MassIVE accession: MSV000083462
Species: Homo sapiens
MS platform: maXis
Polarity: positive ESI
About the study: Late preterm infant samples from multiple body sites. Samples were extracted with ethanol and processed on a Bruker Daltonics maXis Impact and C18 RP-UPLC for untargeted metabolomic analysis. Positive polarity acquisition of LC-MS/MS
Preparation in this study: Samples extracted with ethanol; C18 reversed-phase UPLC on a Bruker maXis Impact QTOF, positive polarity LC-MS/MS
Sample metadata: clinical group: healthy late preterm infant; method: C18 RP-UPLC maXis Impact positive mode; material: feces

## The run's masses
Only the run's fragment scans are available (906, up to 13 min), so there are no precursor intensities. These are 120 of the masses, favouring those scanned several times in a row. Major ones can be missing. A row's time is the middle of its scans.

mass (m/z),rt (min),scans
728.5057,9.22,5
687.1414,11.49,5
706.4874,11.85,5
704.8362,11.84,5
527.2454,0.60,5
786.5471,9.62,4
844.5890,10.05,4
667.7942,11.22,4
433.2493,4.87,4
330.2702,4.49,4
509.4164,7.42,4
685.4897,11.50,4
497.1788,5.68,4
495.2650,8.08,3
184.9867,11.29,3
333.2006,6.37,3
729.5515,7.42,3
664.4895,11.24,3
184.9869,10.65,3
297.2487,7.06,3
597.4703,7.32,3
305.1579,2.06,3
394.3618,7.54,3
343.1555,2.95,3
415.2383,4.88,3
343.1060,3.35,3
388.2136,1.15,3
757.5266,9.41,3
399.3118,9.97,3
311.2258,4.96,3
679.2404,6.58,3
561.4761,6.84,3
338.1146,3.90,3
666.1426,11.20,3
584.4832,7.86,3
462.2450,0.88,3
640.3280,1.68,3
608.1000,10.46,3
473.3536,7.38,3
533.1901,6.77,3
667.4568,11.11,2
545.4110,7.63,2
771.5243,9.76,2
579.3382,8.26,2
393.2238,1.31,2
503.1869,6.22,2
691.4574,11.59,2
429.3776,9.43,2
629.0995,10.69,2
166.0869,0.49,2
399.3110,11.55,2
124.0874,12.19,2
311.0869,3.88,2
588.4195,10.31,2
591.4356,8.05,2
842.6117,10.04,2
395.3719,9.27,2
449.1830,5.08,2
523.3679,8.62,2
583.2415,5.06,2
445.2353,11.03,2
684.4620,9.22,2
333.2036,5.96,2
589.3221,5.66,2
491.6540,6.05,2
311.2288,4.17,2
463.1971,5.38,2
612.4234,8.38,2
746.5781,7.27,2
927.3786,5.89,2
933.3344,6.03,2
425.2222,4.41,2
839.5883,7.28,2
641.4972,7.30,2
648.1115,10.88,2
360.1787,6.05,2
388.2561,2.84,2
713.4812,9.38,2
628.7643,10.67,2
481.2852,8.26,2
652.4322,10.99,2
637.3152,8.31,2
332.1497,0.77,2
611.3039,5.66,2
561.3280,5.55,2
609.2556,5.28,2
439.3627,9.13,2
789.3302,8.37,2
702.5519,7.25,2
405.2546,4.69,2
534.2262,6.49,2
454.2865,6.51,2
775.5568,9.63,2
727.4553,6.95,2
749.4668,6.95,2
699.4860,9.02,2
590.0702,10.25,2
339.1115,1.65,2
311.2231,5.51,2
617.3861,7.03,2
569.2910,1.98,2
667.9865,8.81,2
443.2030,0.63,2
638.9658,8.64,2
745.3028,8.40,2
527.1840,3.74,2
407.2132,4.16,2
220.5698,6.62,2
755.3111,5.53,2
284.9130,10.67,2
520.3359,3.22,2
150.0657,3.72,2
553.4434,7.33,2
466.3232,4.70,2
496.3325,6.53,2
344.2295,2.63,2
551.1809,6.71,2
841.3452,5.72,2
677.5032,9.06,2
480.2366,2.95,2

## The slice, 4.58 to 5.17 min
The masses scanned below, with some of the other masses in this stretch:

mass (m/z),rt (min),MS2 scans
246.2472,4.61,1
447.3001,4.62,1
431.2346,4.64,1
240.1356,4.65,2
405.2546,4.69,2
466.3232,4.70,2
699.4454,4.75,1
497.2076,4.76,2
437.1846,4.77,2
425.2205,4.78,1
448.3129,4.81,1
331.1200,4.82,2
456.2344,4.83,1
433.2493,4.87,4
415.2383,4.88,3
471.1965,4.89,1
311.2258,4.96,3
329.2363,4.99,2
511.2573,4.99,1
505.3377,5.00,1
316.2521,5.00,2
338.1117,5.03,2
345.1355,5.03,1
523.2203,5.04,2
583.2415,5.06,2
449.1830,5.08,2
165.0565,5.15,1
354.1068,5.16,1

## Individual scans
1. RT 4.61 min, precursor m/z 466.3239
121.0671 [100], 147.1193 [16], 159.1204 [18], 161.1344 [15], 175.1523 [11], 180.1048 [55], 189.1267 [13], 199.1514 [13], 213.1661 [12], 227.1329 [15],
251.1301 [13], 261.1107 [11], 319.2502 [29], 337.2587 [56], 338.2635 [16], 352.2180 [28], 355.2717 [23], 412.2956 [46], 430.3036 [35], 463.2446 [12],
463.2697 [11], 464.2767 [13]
Neutral losses: 2 H2O to 430.3036, 3 H2O to 412.2956.

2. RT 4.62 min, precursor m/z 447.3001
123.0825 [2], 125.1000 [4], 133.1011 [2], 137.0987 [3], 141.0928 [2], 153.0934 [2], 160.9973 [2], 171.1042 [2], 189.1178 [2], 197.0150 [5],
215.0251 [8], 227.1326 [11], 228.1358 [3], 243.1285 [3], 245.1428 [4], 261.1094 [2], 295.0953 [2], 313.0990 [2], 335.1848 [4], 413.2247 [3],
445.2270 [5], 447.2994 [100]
Low-mass fragments fit 141.0928 C8H13O2+, 123.0825 C8H11O+.

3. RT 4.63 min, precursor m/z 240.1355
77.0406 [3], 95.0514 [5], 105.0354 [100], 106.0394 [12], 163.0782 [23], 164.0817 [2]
Candidate ion formulas, none certain: C11H18N3O3+ 0.26.

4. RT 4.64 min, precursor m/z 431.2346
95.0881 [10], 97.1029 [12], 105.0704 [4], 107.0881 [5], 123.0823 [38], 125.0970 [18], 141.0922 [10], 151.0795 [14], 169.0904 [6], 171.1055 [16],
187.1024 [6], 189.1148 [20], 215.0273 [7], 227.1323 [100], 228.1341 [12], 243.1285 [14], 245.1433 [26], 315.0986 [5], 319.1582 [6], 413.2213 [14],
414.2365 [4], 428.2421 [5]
Neutral losses: H2O to 413.2213. Low-mass fragments fit 123.0823 C8H11O+, 97.1029 C7H13+. Candidate ion formulas, none certain: C19H35N4O5S+ 0.08.

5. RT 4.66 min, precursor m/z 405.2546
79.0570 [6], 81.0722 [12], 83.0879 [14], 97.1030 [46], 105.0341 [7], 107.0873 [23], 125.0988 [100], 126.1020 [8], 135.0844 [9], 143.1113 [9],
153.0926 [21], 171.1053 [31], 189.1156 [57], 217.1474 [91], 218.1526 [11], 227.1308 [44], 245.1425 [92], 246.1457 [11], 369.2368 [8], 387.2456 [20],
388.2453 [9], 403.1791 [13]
Neutral losses: H2O to 387.2456. Low-mass fragments fit 107.0873 C8H11+, 97.1030 C7H13+.

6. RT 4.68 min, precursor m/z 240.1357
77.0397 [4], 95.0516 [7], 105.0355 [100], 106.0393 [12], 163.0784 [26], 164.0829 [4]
Candidate ion formulas, none certain: C11H18N3O3+ 0.12.

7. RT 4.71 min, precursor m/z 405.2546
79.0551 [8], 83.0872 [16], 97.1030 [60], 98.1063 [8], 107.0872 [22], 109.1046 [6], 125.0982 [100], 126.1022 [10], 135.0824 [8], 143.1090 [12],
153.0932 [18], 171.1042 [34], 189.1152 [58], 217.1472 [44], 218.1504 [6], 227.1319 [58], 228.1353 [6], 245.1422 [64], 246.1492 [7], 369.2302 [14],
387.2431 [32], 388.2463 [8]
Neutral losses: H2O to 387.2431. Candidate ion formulas, none certain: C26H33N2O2+ 0.79. Top candidate: [M+H]+ of C26H32N2O2. Assuming C26H33N2O2+: fragment formulas: 387.2431 C26H31N2O+, 369.2302 C26H29N2+, 246.1492 C15H20NO2+, 153.0932 C9H13O2+, 135.0824 C9H11O+, 125.0982 C8H13O+, 107.0872 C8H11+, 97.1030 C7H13+, 83.0872 C6H11+, 79.0551 C6H7+.

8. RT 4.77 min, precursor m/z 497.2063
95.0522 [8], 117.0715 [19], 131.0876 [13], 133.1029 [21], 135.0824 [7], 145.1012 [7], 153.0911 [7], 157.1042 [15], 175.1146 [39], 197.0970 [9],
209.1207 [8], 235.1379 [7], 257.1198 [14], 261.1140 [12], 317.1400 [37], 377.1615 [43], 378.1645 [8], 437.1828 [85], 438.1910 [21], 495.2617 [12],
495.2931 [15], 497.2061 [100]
Ion formula probably C22H34NaO11+. This scan alone may not settle the call. Estimated probability 0.72.
Peak assignments: 497.2061 C22H34NaO11+ precursor; 317.1400 C16H22NaO5+; 261.1140 C15H17O4+; 257.1198 C16H17O3+; 197.0970 C14H13O+; 153.0911 C9H13O2+; 145.1012 C11H13+; 135.0824 C9H11O+; 133.1029 C10H13+; 131.0876 C10H11+; 117.0715 C9H9+

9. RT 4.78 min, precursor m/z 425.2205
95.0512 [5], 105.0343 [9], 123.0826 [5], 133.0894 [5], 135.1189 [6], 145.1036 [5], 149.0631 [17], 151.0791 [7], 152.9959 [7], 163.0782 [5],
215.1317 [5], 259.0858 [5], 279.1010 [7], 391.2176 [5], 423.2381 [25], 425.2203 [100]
Low-mass fragments fit 135.1189 C10H15+, 95.0512 C6H7O+.

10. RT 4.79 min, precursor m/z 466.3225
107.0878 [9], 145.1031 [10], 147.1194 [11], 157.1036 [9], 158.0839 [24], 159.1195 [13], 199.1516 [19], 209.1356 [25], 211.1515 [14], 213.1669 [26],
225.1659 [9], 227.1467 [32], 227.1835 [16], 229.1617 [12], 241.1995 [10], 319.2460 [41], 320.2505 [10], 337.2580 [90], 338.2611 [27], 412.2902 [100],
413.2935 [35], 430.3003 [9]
Likely glycocholic acid, CC(CCC(=O)NCC(=O)O)C1CCC2C3C(O)CC4CC(O)CCC4(C)C3CC(O)C12C (C26H43NO6, [M+H]+). Estimated probability 0.89. Class: Steroids and steroid derivatives.
Peak assignments: 430.3003 C26H40NO4+ (loss of 2 H2O); 412.2902 C26H38NO3+ (loss of 3 H2O); 337.2580 C17H37O6+; 229.1617 C16H21O+; 225.1659 C17H21+; 145.1031 C11H13+
Structure candidates for C26H43NO6 [M+H]+, most likely first: glycocholic acid, CC(CCC(=O)NCC(=O)O)C1CCC2C3C(O)CC4CC(O)CCC4(C)C3CC(O)C12C (0.89); none of these (0.11)

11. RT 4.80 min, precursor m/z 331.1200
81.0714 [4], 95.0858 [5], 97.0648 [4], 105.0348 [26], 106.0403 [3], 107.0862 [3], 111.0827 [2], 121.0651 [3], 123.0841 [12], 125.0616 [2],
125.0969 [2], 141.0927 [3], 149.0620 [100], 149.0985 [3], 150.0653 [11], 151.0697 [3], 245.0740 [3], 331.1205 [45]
Likely formula C18H18O6 ([M+H]+, ion C18H19O6+). Some main peaks are unassigned, so the spectrum may be mixed.

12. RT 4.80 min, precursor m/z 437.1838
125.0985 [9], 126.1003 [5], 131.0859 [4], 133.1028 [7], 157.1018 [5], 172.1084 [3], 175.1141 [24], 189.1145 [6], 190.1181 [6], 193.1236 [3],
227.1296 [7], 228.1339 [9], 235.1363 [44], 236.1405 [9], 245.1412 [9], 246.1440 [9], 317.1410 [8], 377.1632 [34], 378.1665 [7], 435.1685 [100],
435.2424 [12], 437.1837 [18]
Likely formula C20H30O9 ([M+Na]+, ion C20H30NaO9+). Some main peaks are unassigned, so the spectrum may be mixed.

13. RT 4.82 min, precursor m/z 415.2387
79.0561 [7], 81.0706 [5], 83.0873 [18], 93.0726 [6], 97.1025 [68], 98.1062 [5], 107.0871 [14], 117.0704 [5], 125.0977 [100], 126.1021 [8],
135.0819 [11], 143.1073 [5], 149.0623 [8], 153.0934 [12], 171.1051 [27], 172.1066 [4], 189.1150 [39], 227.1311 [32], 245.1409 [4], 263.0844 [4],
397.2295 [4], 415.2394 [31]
Ion formula probably C21H35O8+. Estimated probability 0.67.
Peak assignments: 143.1073 C8H15O2+; 135.0819 C9H11O+; 125.0977 C8H13O+; 117.0704 C9H9+; 107.0871 C8H11+; 97.1025 C7H13+; 83.0873 C6H11+; 81.0706 C6H9+; 79.0561 C6H7+

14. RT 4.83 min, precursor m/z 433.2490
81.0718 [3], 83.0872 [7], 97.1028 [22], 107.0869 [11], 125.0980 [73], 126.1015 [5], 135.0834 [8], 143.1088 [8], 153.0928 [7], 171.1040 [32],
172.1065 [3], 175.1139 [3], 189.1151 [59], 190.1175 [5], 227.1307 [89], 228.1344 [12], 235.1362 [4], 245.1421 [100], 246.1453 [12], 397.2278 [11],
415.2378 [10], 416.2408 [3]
Ion formula probably C21H37O9+. This scan alone may not settle the call.

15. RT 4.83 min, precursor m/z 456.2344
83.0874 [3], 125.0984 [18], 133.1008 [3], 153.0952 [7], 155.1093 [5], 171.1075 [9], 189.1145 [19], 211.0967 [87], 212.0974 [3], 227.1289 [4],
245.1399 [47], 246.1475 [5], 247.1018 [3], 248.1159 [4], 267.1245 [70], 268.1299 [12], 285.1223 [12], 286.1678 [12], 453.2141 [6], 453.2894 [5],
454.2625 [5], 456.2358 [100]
Ion formula probably C21H36NaO9+. The selected precursor is its M+1 isotope peak. Estimated probability 0.50.

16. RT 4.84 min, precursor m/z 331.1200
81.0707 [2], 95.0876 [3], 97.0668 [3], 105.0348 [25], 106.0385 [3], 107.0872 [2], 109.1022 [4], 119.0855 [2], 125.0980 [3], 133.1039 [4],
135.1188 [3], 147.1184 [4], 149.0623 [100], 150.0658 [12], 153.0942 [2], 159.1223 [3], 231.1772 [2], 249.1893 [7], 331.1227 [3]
Ion formula probably C18H19O6+. This scan alone may not settle the call. Some main peaks are unassigned, so the spectrum may be mixed.

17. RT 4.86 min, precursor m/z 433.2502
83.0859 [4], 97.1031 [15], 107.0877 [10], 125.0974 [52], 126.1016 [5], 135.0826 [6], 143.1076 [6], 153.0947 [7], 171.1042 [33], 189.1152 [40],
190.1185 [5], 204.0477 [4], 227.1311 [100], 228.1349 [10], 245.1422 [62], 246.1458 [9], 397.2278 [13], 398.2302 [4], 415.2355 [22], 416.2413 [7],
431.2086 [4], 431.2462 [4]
Neutral losses: 2 H2O to 397.2278. Low-mass fragments fit 97.1031 C7H13+.

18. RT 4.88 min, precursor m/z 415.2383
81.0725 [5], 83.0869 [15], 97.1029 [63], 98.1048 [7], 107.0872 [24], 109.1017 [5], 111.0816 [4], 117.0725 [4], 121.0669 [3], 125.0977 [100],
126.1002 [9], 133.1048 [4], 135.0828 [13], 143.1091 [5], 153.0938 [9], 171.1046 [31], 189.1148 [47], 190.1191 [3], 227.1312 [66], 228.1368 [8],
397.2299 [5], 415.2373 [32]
Ion formula probably C21H35O8+. This scan alone may not settle the call. Estimated probability 0.83.
Peak assignments: 415.2373 C21H35O8+ precursor; 125.0977 C8H13O+; 109.1017 C8H13+; 107.0872 C8H11+; 97.1029 C7H13+; 83.0869 C6H11+

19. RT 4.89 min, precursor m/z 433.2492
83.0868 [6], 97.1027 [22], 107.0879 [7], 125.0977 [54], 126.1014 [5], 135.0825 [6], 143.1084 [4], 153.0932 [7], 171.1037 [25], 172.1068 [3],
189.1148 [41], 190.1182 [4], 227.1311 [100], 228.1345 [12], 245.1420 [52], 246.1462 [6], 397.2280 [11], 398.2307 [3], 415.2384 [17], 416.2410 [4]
Ion formula probably C21H37O9+. This scan alone may not settle the call. Some main peaks are unassigned, so the spectrum may be mixed.

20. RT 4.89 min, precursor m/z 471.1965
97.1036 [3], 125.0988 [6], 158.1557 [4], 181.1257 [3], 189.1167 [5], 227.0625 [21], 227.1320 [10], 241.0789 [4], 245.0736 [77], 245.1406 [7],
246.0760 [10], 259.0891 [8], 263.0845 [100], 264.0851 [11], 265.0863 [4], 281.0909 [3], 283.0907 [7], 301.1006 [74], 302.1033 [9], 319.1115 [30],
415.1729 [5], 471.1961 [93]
Ion formula probably C24H32NaO8+. This scan alone may not settle the call. Some main peaks are unassigned, so the spectrum may be mixed.

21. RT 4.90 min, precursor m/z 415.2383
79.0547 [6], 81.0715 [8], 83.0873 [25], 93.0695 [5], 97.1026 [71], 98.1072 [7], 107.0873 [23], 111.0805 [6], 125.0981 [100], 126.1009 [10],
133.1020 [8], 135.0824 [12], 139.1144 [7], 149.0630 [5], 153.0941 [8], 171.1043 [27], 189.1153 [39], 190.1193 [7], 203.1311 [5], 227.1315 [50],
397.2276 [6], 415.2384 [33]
Ion formula probably C21H35O8+. Estimated probability 0.67.
Peak assignments: 415.2384 C21H35O8+ precursor; 397.2276 C21H33O7+ (loss of H2O); 135.0824 C9H11O+; 133.1020 C10H13+; 125.0981 C8H13O+; 111.0805 C7H11O+; 107.0873 C8H11+; 97.1026 C7H13+; 93.0695 C7H9+; 83.0873 C6H11+; 81.0715 C6H9+; 79.0547 C6H7+

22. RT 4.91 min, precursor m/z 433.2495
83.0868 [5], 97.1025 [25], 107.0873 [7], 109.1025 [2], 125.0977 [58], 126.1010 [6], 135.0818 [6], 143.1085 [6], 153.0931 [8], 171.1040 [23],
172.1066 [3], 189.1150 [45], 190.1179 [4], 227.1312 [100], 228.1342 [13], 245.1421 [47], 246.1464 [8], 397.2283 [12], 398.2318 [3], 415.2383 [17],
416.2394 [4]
Neutral losses: H2O to 415.2383, 2 H2O to 397.2283. Low-mass fragments fit 143.1085 C8H15O2+, 107.0873 C8H11+, 97.1025 C7H13+, 83.0868 C6H11+.

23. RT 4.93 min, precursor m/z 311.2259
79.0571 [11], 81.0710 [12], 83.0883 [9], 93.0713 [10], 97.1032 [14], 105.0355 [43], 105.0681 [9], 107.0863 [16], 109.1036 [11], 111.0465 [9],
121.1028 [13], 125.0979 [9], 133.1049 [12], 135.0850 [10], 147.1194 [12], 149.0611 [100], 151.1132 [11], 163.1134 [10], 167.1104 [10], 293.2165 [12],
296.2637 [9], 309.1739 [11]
Composition C18H31O4+; not identified further. This scan alone may not settle the call. Estimated probability 0.94.
Peak assignments: 163.1134 C11H15O+; 151.1132 C10H15O+; 149.0611 C9H9O2+; 125.0979 C8H13O+; 121.1028 C9H13+; 107.0863 C8H11+; 105.0355 C7H5O+; 97.1032 C7H13+; 93.0713 C7H9+; 81.0710 C6H9+

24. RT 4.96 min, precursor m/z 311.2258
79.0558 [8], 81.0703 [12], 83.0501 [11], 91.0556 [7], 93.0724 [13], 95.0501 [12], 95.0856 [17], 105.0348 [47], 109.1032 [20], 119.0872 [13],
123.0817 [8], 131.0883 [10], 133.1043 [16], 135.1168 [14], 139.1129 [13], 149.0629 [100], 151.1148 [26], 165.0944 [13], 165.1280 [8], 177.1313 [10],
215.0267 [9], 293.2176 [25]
Composition C18H31O4+; not identified further. This scan alone may not settle the call.

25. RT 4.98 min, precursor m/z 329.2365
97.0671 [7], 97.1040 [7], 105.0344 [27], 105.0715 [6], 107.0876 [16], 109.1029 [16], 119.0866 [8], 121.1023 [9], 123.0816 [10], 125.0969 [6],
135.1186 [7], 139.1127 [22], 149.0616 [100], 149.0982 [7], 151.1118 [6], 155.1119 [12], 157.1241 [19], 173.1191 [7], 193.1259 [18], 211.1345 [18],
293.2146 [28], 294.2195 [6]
Tentatively the lipid FA 18:2;O3 (C18H32O5, [M+H]+). Estimated probability 0.57.
Peak assignments: 293.2146 C18H29O3+ (loss of 2 H2O); 211.1345 C12H19O3+; 173.1191 C9H17O3+; 157.1241 C9H17O2+; 151.1118 C10H15O+; 149.0982 C10H13O+; 149.0616 C9H9O2+; 139.1127 C9H15O+; 135.1186 C10H15+; 125.0969 C8H13O+; 123.0816 C8H11O+; 121.1023 C9H13+; 119.0866 C9H11+; 109.1029 C8H13+; 107.0876 C8H11+; 105.0715 C8H9+; 105.0344 C7H5O+

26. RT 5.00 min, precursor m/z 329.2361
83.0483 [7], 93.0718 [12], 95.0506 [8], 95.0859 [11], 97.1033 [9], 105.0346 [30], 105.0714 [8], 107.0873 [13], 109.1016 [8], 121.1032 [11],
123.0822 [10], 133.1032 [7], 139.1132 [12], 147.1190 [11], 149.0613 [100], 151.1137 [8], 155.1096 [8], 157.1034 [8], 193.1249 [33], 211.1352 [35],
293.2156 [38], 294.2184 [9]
Tentatively the lipid FA 18:2;O3 (C18H32O5, [M+H]+). Estimated probability 0.57.
Peak assignments: 211.1352 C12H19O3+; 151.1137 C10H15O+; 149.0613 C9H9O2+; 147.1190 C11H15+; 139.1132 C9H15O+; 133.1032 C10H13+; 123.0822 C8H11O+; 121.1032 C9H13+; 109.1016 C8H13+; 107.0873 C8H11+; 105.0714 C8H9+; 105.0346 C7H5O+; 95.0859 C7H11+; 95.0506 C6H7O+; 93.0718 C7H9+; 83.0483 C5H7O+

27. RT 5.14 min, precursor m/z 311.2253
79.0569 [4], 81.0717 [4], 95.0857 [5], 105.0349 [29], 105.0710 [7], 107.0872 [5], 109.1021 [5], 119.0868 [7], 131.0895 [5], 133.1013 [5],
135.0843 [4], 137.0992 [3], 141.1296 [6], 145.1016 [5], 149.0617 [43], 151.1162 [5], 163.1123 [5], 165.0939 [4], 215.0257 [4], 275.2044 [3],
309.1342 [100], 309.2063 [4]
Elutes with scan 25, and together they fit one molecule, C18H32O5, as [M+H]+ there and [M+H-H2O]+ here. That would make the ion C18H31O4+.

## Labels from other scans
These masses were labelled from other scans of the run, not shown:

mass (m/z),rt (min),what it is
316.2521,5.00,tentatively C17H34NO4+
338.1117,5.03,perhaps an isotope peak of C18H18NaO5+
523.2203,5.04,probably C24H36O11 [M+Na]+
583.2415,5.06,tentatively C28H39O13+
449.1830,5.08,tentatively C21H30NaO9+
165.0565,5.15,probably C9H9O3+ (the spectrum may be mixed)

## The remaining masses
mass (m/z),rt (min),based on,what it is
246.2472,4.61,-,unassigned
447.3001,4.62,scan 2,unassigned
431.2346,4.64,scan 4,unassigned
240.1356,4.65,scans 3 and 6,unassigned
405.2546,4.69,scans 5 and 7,unassigned
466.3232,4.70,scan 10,"likely glycocholic acid, C26H43NO6 [M+H]+"
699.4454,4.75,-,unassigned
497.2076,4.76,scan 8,tentatively C22H34NaO11+
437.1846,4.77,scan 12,probably C20H30O9 [M+Na]+ (the spectrum may be mixed)
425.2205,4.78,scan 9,unassigned
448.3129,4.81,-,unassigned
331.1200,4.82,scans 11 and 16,probably C18H18O6 [M+H]+ (the spectrum may be mixed)
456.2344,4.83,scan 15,perhaps an isotope peak of C21H36NaO9+
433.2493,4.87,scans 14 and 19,tentatively C21H37O9+
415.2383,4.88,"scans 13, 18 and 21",tentatively C21H35O8+
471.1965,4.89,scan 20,tentatively C24H32NaO8+ (the spectrum may be mixed)
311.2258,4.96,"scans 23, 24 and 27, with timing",probably [M+H-H2O]+ of the molecule that gives 329.2363 (tentatively FA 18:2;O3)
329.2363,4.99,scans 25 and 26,"tentatively FA 18:2;O3, C18H32O5 [M+H]+"
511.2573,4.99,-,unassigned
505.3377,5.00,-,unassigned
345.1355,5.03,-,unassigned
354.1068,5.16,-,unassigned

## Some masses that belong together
- At 4.99 min, 2 masses probably come from one molecule, tentatively FA 18:2;O3 (C18H32O5): 329.2363 [M+H]+ and 311.2258 [M+H-H2O]+.